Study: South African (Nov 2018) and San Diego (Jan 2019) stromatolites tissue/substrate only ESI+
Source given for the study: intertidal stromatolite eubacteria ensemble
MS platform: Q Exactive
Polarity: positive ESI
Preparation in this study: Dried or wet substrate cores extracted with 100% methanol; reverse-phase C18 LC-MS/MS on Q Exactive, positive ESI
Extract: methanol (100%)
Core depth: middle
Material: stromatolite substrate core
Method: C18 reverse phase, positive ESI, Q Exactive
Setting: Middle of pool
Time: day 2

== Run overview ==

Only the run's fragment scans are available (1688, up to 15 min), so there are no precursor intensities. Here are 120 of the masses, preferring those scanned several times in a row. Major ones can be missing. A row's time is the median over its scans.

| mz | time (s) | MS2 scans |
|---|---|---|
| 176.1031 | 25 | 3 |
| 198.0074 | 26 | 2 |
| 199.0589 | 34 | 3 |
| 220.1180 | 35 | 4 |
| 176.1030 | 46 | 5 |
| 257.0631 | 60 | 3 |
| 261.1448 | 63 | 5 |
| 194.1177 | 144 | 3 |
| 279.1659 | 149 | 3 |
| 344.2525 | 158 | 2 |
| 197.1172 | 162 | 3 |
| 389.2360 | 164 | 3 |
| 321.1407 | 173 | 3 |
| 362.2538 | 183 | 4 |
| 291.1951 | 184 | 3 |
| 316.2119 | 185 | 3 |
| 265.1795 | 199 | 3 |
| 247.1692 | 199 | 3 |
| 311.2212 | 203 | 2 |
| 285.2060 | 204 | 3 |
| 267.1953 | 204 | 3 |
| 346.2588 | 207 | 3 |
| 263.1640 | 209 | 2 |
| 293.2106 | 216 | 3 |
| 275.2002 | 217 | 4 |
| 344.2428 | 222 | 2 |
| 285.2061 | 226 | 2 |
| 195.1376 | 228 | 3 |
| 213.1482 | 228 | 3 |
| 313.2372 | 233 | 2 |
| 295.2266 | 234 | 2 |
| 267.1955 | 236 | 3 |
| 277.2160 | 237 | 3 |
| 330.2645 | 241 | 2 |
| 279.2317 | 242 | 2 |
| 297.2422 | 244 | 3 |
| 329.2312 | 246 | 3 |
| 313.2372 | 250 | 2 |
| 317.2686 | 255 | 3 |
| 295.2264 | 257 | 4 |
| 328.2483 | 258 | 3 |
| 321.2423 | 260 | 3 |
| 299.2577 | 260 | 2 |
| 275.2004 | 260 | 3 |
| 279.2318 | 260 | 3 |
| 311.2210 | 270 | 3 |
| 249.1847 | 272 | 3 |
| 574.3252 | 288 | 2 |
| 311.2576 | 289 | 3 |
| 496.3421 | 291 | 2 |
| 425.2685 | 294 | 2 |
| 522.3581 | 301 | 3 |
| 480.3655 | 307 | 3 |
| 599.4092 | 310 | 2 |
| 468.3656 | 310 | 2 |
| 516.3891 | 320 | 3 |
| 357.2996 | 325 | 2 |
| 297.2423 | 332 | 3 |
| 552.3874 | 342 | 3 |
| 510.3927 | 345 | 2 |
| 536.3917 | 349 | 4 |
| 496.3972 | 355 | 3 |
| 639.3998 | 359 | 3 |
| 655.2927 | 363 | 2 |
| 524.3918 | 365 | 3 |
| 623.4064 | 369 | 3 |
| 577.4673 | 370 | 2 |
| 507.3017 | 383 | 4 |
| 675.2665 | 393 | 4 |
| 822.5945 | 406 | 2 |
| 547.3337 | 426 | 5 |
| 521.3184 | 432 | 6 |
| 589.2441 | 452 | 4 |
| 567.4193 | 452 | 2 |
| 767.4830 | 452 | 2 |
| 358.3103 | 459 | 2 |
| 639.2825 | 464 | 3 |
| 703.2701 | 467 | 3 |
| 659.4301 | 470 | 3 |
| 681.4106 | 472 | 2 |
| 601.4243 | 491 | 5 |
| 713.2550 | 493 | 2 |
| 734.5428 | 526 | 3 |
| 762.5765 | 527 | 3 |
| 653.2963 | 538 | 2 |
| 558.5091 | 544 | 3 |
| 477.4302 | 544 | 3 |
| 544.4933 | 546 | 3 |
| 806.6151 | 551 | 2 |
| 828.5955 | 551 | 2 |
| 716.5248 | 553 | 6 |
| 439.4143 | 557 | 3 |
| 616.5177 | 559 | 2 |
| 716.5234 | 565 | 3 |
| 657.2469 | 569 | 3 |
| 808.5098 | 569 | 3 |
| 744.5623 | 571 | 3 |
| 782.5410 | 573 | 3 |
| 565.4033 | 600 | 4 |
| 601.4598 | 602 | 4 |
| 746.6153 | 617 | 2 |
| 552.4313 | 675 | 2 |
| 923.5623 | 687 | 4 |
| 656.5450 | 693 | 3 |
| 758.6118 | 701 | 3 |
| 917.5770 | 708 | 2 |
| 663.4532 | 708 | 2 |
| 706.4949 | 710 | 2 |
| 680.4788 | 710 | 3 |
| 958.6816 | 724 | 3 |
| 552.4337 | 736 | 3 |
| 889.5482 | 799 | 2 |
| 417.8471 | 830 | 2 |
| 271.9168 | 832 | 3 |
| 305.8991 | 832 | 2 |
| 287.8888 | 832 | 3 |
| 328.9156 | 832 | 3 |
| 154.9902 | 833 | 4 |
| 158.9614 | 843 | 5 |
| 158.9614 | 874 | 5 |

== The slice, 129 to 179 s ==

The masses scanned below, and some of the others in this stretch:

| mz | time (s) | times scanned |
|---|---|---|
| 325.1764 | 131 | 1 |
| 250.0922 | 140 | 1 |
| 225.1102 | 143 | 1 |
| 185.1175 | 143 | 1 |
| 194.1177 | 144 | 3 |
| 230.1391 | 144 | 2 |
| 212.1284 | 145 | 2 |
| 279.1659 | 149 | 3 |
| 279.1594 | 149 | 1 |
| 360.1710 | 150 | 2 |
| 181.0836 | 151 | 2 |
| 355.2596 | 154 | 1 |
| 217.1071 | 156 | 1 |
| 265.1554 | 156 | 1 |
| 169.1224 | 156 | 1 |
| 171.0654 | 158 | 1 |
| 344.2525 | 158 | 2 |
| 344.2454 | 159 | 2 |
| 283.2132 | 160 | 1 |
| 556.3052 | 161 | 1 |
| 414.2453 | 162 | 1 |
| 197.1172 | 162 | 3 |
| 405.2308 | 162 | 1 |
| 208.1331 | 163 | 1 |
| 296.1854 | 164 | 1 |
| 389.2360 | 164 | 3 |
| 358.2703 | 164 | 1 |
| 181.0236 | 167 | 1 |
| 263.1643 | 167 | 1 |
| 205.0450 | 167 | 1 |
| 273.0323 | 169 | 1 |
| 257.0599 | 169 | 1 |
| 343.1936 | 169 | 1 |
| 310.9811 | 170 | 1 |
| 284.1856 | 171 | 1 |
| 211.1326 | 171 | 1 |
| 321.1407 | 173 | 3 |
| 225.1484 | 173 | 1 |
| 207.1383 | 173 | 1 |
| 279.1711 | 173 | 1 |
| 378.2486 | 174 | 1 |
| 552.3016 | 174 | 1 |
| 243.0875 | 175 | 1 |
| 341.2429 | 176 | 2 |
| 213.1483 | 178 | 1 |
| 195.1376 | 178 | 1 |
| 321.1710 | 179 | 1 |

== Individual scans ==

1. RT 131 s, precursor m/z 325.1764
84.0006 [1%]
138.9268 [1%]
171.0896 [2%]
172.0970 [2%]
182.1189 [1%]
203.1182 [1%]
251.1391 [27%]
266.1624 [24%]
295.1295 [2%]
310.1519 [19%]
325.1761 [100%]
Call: Likely formula C16H24N2O5 ([M+H]+, ion C16H25N2O5+). (p = 0.85).
Peaks:
325.1761 C16H25N2O5+ (precursor)
310.1519 C15H22N2O5+•
295.1295 C14H19N2O5+ (C2H6 lost)
266.1624 C14H22N2O3+•
251.1391 C13H19N2O3+ (C3H6O2 lost)
203.1182 C12H15N2O+
172.0970 C8H14NO3+
Ranked candidates for C16H24N2O5 [M+H]+:
COC1=C(NC2=CCCCC2)CC(O)(CO)CC1=NCC(=O)O (in silico): 15%
something else: 85%

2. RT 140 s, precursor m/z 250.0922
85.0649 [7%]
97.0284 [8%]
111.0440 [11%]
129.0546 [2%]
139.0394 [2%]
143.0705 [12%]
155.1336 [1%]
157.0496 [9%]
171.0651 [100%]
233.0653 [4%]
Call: Likely formula C9H12O7 ([M+NH4]+, ion C9H16NO7+). (p = 0.99).
Peaks:
233.0653 C9H13O7+ (NH3 lost)
171.0651 C8H11O4+ (CH5NO3 lost)
157.0496 C7H9O4+ (C2H7NO3 lost)
143.0705 C7H11O3+
111.0440 C6H7O2+
97.0284 C5H5O2+
85.0649 C5H9O+

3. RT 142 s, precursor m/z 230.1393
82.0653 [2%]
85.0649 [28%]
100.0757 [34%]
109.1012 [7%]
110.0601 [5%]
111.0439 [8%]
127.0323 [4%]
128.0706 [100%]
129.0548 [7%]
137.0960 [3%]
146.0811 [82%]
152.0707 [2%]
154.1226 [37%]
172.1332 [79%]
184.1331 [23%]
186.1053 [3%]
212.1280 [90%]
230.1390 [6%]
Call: Likely formula C11H19NO4 ([M+H]+, ion C11H20NO4+). (p = 0.96).
Peaks:
230.1390 C11H20NO4+ (precursor)
212.1280 C11H18NO3+ (H2O lost)
184.1331 C10H18NO2+ (CH2O2 lost)
172.1332 C9H18NO2+ (C2H2O2 lost)
154.1226 C9H16NO+ (C2H4O3 lost)
146.0811 C6H12NO3+ (C5H8O lost)
129.0548 C6H9O3+
128.0706 C6H10NO2+
111.0439 C6H7O2+
110.0601 C6H8NO+
109.1012 C8H13+
100.0757 C5H10NO+
85.0649 C5H9O+

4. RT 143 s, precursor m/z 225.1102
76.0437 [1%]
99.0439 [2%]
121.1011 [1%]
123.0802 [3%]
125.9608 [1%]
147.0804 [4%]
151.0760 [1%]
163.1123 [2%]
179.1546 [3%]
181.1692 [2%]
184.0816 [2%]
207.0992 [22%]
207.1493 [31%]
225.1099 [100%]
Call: Neutral losses: H2O to 207.0992. Small ions: 99.0439 C5H7O2+.

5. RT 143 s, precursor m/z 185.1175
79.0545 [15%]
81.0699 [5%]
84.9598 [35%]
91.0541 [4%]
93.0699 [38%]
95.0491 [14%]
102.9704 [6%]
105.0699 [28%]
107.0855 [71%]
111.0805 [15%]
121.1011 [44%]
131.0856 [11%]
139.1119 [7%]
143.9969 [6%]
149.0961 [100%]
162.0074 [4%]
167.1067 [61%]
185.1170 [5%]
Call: Likely formula C10H16O3 ([M+H]+, ion C10H17O3+). (p = 0.91).
Peaks:
185.1170 C10H17O3+ (precursor)
167.1067 C10H15O2+ (H2O lost)
149.0961 C10H13O+ (2 H2O lost)
139.1119 C9H15O+ (CH2O2 lost)
131.0856 C10H11+ (3 H2O lost)
111.0805 C7H11O+ (C3H6O2 lost)
107.0855 C8H11+ (C2H6O3 lost)
105.0699 C8H9+
95.0491 C6H7O+ (C4H10O2 lost)
93.0699 C7H9+ (C3H8O3 lost)
91.0541 C7H7+
81.0699 C6H9+
79.0545 C6H7+
Ranked candidates for C10H16O3 [M+H]+:
3-isopropenyl-6-oxoheptanoic acid, C=C(C)C(CCC(C)=O)CC(=O)O: 15%
CC(=O)CCCCC1CCC(=O)O1 (in silico): 8%
something else: 77%

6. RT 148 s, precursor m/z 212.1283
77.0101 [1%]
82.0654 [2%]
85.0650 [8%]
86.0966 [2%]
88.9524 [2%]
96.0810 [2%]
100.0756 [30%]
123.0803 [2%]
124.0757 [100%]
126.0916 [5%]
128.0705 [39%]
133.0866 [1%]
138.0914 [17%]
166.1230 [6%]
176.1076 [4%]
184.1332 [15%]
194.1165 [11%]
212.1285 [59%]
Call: Elutes with scan 3, and together they fit one molecule, C11H19NO4, as [M+H]+ there and [M+H-H2O]+ here. That would make the ion C11H18NO3+.
Peaks:
212.1285 C11H18NO3+ (precursor)
194.1165 C11H16NO2+ (H2O lost)
184.1332 C10H18NO2+ (CO lost)
176.1076 C11H14NO+ (2 H2O lost)
166.1230 C10H16NO+ (CH2O2 lost)
138.0914 C8H12NO+ (C3H6O2 lost)
128.0705 C6H10NO2+ (C5H8O lost)
126.0916 C7H12NO+ (C4H6O2 lost)
124.0757 C7H10NO+ (C4H8O2 lost)
100.0756 C5H10NO+
85.0650 C5H9O+

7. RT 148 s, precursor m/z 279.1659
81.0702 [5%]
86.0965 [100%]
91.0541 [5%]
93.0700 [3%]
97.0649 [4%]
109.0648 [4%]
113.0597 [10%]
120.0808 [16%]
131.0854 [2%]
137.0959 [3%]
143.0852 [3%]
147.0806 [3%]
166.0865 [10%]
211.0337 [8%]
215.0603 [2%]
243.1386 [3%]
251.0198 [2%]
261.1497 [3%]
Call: Small ions: 86.0965 C5H12N+. Tentative formulas, best first: C10H23N4O5+ 0.27.

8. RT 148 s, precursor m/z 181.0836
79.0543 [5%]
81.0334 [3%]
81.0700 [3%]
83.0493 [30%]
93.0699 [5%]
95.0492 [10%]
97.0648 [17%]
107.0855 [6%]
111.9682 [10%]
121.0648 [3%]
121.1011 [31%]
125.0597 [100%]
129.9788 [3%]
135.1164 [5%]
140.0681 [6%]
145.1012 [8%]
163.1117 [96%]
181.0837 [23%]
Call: Ion formula probably C8H14NaO3+. This spectrum alone may not be enough to confirm it. (p = 0.72).
Peaks:
181.0837 C8H14NaO3+ (precursor)
125.0597 C7H9O2+
107.0855 C8H11+
97.0648 C6H9O+ (C2H5NaO2 lost)
95.0492 C6H7O+
93.0699 C7H9+
83.0493 C5H7O+ (C3H7NaO2 lost)
79.0543 C6H7+

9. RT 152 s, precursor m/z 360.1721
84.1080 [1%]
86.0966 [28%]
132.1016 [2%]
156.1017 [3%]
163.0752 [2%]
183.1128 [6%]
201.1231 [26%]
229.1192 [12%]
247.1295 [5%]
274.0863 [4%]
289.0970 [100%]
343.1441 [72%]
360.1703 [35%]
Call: Ion formula probably C22H22N3O2+. (p = 0.74).
Peaks:
360.1703 C22H22N3O2+ (precursor)
343.1441 C22H19N2O2+ (NH3 lost)
289.0970 C18H13N2O2+ (C4H9N lost)
274.0863 C18H12NO2+ (C4H10N2 lost)
183.1128 C9H15N2O2+
86.0966 C5H12N+

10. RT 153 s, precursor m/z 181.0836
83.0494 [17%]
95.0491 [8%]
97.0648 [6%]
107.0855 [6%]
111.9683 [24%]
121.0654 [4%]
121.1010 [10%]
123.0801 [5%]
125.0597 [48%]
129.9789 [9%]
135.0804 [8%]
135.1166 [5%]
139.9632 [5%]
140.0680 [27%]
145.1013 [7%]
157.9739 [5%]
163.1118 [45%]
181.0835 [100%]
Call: Ion formula probably C8H14NaO3+. This spectrum alone may not be enough to confirm it.

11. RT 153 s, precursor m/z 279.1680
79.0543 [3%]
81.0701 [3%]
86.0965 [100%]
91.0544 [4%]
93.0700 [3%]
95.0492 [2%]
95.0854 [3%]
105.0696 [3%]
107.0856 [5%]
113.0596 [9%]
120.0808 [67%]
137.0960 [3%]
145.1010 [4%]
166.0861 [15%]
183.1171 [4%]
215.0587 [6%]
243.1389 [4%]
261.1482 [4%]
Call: Small ions: 113.0596 C6H9O2+, 107.0856 C8H11+, 86.0965 C5H12N+.

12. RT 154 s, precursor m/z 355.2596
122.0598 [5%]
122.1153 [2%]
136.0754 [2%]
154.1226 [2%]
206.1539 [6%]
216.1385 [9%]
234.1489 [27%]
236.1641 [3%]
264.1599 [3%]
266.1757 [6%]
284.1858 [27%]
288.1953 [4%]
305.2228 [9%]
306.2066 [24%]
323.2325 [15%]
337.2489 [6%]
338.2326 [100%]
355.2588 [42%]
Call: Likely formula C19H34N2O4 ([M+H]+, ion C19H35N2O4+). (p = 0.77).
Peaks:
355.2588 C19H35N2O4+ (precursor)
338.2326 C19H32NO4+ (NH3 lost)
337.2489 C19H33N2O3+ (H2O lost)
323.2325 C18H31N2O3+ (CH4O lost)
306.2066 C18H28NO3+
305.2228 C18H29N2O2+
288.1953 C18H26NO2+
284.1858 C15H26NO4+ (C4H9N lost)
266.1757 C15H24NO3+ (C4H11NO lost)
206.1539 C13H20NO+
122.0598 C7H8NO+

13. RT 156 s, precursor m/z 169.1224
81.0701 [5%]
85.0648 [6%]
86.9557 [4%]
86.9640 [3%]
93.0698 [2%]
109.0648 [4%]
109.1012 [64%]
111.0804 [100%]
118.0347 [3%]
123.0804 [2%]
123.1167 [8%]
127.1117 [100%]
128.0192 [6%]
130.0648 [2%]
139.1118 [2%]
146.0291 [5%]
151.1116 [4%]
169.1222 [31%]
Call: Composition C10H17O2+; not identified further. (p = 1.00).
Peaks:
169.1222 C10H17O2+ (precursor)
151.1116 C10H15O+ (H2O lost)
127.1117 C8H15O+ (C2H2O lost)
123.1167 C9H15+ (CH2O2 lost)
111.0804 C7H11O+ (C3H6O lost)
109.1012 C8H13+ (C2H4O2 lost)
109.0648 C7H9O+ (C3H8O lost)
85.0648 C5H9O+ (C5H8O lost)
81.0701 C6H9+ (C4H8O2 lost)

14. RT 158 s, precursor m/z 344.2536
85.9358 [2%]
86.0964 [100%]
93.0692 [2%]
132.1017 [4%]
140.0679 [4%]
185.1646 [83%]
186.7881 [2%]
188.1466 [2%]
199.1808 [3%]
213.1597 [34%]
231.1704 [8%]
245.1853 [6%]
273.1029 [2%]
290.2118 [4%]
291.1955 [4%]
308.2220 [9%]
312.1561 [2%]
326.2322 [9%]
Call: Likely formula C17H33N3O4 ([M+H]+, ion C17H34N3O4+). This scan alone may not settle the call. (p = 0.75).
Peaks:
245.1853 C12H25N2O3+ (C5H9NO lost)
231.1704 C11H23N2O3+
213.1597 C11H21N2O2+
185.1646 C10H21N2O+
86.0964 C5H12N+

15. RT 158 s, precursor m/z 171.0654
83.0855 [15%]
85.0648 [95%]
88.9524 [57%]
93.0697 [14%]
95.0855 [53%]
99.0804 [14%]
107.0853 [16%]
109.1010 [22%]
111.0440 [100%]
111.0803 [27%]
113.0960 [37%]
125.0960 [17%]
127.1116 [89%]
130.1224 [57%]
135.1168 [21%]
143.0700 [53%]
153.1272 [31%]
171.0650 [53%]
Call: Ion formula probably C8H11O4+.

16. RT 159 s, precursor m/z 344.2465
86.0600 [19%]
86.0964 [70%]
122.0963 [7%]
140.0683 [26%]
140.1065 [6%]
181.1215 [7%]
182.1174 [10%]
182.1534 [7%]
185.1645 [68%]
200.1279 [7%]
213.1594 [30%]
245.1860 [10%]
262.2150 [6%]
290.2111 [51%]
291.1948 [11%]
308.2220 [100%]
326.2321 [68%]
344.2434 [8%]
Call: Small ions: 122.0963 C8H12N+, 86.0964 C5H12N+, 86.0600 C4H8NO+.

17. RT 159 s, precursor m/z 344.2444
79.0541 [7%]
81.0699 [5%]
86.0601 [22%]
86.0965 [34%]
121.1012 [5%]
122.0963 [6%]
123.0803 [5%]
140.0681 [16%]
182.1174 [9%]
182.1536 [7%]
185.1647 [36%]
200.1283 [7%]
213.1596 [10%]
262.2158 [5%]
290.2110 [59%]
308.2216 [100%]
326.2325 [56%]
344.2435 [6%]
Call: Ion formula probably C18H34NO5+. (p = 0.78).
Peaks:
344.2435 C18H34NO5+ (precursor)
326.2325 C18H32NO4+ (H2O lost)
308.2216 C18H30NO3+ (2 H2O lost)
290.2110 C18H28NO2+ (3 H2O lost)
262.2158 C17H28NO+
200.1283 C10H18NO3+
182.1536 C11H20NO+
182.1174 C10H16NO2+
123.0803 C8H11O+
122.0963 C8H12N+
86.0965 C5H12N+
86.0601 C4H8NO+
81.0699 C6H9+
79.0541 C6H7+

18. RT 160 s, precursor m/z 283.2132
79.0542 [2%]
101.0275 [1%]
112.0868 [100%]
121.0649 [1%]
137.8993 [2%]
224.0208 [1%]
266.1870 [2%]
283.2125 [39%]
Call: Small ions: 112.0868 C5H10N3+. Tentative formulas, best first: C14H27N4O2+ 0.83. If right, neutral C14H26N4O2, [M+H]+.

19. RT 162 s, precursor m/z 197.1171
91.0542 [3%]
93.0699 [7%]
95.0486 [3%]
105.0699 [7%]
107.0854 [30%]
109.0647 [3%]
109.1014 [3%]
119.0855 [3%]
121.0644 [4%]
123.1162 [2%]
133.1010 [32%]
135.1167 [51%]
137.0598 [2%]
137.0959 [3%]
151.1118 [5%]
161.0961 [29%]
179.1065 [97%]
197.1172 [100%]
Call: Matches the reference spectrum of Loliolide. Formula C11H16O3, ion [M+H]+, structure CC1(C)CC(O)CC2(C)OC(=O)C=C12. Compound class: Organoheterocyclic compounds / Benzofurans.
Peaks:
197.1172 C11H17O3+ (precursor)
179.1065 C11H15O2+ (H2O lost)
161.0961 C11H13O+ (2 H2O lost)
151.1118 C10H15O+ (CH2O2 lost)
137.0959 C9H13O+ (C2H4O2 lost)
137.0598 C8H9O2+ (C3H8O lost)
135.1167 C10H15+ (CH2O3 lost)
133.1010 C10H13+ (CH2O2 + H2O lost)
123.1162 C9H15+ (C2H2O3 lost)
121.0644 C8H9O+ (C3H8O2 lost)
119.0855 C9H11+ (C2H6O3 lost)
109.1014 C8H13+ (C3H4O3 lost)
109.0647 C7H9O+ (C4H8O2 lost)
107.0854 C8H11+ (C3H6O3 lost)
105.0699 C8H9+ (C3H8O3 lost)
95.0486 C6H7O+
93.0699 C7H9+
91.0542 C7H7+

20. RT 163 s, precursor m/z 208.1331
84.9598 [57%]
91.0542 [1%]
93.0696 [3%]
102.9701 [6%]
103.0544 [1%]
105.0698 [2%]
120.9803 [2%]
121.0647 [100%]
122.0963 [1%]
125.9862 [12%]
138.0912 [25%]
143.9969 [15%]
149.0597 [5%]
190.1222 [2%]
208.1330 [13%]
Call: Composition C12H18NO2+; not identified further. (p = 1.00). Likely class: Phenols.
Peaks:
208.1330 C12H18NO2+ (precursor)
149.0597 C9H9O2+ (C3H9N lost)
138.0912 C8H12NO+ (C4H6O lost)
121.0647 C8H9O+ (C4H9NO lost)

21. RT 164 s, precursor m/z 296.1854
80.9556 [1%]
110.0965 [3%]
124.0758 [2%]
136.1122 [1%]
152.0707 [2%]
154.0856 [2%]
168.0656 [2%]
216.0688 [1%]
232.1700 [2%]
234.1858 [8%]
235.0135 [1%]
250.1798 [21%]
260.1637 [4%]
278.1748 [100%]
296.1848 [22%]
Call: Composition C16H26NO4+; not identified further. (p = 1.00).
Peaks:
296.1848 C16H26NO4+ (precursor)
278.1748 C16H24NO3+ (H2O lost)
260.1637 C16H22NO2+ (2 H2O lost)
250.1798 C15H24NO2+ (CH2O2 lost)
234.1858 C15H24NO+ (CH2O3 lost)
Ranked candidates for C16H25NO4 [M+H]+:
CC(C)C1C(O)OC(=O)C1C1CCC2CN(C)C(=O)C21C: 8%
CCCCCCCC1C(C(=O)O)=C(C)NC(C)=C1C(=O)O: 6%
something else: 86%

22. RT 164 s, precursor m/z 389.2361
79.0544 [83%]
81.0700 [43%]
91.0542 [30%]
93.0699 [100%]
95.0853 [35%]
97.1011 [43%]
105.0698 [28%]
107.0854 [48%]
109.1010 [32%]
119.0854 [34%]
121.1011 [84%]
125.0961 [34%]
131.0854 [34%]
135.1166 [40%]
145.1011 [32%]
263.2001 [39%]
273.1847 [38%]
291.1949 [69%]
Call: Small ions: 145.1011 C11H13+, 135.1166 C10H15+, 131.0854 C10H11+, 125.0961 C8H13O+, 119.0854 C9H11+, 109.1010 C8H13+, 107.0854 C8H11+, 105.0698 C8H9+, 97.1011 C7H13+, 95.0853 C7H11+, 93.0699 C7H9+, 91.0542 C7H7+, 81.0700 C6H9+, 79.0544 C6H7+. Tentative formulas, best first: C20H37O5S+ 0.14.

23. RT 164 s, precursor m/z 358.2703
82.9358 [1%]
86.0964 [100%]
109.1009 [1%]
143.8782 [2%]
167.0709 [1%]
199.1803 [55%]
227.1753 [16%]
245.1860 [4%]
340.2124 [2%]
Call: Likely formula C18H35N3O4 ([M+H]+, ion C18H36N3O4+). (p = 0.99).
Peaks:
245.1860 C12H25N2O3+
227.1753 C12H23N2O2+
199.1803 C11H23N2O+
86.0964 C5H12N+
Ranked candidates for C18H35N3O4 [M+H]+:
Leu-leu-leu, CC(C)CC(N)C(=O)NC(CC(C)C)C(=O)NC(CC(C)C)C(=O)O: 15%
Ile-Ile-Ile, CCC(C)C(N)C(=O)NC(C(=O)NC(C(=O)O)C(C)CC)C(C)CC: 4%
something else: 81%

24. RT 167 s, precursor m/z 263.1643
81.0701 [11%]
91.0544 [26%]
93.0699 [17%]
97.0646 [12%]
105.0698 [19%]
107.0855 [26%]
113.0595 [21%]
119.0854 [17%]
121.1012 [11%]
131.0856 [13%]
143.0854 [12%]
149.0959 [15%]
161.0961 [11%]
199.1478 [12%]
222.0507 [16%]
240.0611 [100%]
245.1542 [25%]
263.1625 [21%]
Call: Composition C16H23O3+; not identified further. (p = 1.00).
Peaks:
263.1625 C16H23O3+ (precursor)
245.1542 C16H21O2+ (H2O lost)
199.1478 C15H19+ (CH2O2 + H2O lost)
161.0961 C11H13O+
149.0959 C10H13O+
143.0854 C11H11+
131.0856 C10H11+
119.0854 C9H11+
113.0595 C6H9O2+
107.0855 C8H11+
105.0698 C8H9+
97.0646 C6H9O+
93.0699 C7H9+
91.0544 C7H7+
81.0701 C6H9+

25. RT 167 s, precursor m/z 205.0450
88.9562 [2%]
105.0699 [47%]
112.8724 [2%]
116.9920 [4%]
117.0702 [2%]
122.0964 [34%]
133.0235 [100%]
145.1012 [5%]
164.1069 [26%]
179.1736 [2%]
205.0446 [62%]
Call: No confident match or formula.

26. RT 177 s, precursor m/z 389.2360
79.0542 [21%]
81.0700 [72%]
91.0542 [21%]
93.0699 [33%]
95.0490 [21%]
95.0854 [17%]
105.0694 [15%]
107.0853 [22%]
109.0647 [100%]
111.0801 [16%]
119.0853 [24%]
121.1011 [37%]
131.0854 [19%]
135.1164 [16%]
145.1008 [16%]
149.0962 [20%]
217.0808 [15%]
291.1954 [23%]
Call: Small ions: 149.0962 C10H13O+, 145.1008 C11H13+, 135.1164 C10H15+, 131.0854 C10H11+, 119.0853 C9H11+, 109.0647 C7H9O+, 107.0853 C8H11+, 105.0694 C8H9+, 95.0854 C7H11+, 95.0490 C6H7O+, 93.0699 C7H9+, 91.0542 C7H7+, 81.0700 C6H9+, 79.0542 C6H7+. Tentative formulas, best first: C20H37O5S+ 0.25.

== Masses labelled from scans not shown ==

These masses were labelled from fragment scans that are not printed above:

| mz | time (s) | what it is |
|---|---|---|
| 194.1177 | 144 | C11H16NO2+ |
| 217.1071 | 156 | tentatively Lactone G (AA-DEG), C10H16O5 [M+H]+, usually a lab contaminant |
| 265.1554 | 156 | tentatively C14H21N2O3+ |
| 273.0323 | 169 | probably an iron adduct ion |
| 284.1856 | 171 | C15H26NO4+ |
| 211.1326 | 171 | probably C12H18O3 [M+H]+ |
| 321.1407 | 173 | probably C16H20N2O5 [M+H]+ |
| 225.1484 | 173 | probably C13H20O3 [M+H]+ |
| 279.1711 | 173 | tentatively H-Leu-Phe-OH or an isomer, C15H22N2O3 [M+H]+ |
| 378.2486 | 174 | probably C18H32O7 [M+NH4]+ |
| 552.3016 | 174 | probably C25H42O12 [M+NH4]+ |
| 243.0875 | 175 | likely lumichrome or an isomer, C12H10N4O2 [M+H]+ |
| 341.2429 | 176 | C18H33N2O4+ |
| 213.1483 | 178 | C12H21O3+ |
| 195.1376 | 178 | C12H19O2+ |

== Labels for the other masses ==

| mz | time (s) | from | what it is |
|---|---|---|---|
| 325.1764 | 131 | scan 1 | probably C16H24N2O5 [M+H]+ |
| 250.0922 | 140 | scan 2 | probably C9H12O7 [M+NH4]+ |
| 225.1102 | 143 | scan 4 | unknown |
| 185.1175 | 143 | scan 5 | probably C10H16O3 [M+H]+ |
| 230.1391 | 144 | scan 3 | probably C11H19NO4 [M+H]+ |
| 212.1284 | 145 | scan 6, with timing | probably [M+H-H2O]+ of the molecule that gives 230.1391 (C11H19NO4) |
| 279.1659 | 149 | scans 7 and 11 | unknown |
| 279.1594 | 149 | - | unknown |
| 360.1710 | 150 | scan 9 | tentatively C22H22N3O2+ |
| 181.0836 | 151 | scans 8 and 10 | tentatively C8H14NaO3+ |
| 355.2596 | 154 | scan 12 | probably C19H34N2O4 [M+H]+ |
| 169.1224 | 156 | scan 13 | C10H17O2+ |
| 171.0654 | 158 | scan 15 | tentatively C8H11O4+ |
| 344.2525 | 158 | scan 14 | probably C17H33N3O4 [M+H]+ |
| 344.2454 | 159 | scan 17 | tentatively C18H34NO5+ |
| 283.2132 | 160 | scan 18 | unknown |
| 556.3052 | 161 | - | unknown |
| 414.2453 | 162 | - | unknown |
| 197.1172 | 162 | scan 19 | putatively Loliolide, C11H16O3 [M+H]+ |
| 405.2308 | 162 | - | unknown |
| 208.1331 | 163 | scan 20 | C12H18NO2+ |
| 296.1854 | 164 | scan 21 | C16H26NO4+ |
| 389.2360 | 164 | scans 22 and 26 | unknown |
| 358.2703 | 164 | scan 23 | probably C18H35N3O4 [M+H]+ |
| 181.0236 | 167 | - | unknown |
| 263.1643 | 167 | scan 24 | C16H23O3+ |
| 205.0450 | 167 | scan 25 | unknown |
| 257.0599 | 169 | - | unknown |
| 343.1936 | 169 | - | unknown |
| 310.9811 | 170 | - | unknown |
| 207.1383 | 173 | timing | probably [M+H-H2O]+ of the molecule that gives 225.1484 (C13H20O3) |
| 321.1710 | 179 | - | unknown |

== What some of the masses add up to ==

- At 144 s, 2 masses probably come from one molecule, C11H19NO4: 230.1391 [M+H]+ and 212.1284 [M+H-H2O]+.
- At 173 s, 2 masses probably come from one molecule, C13H20O3: 225.1484 [M+H]+ and 207.1383 [M+H-H2O]+.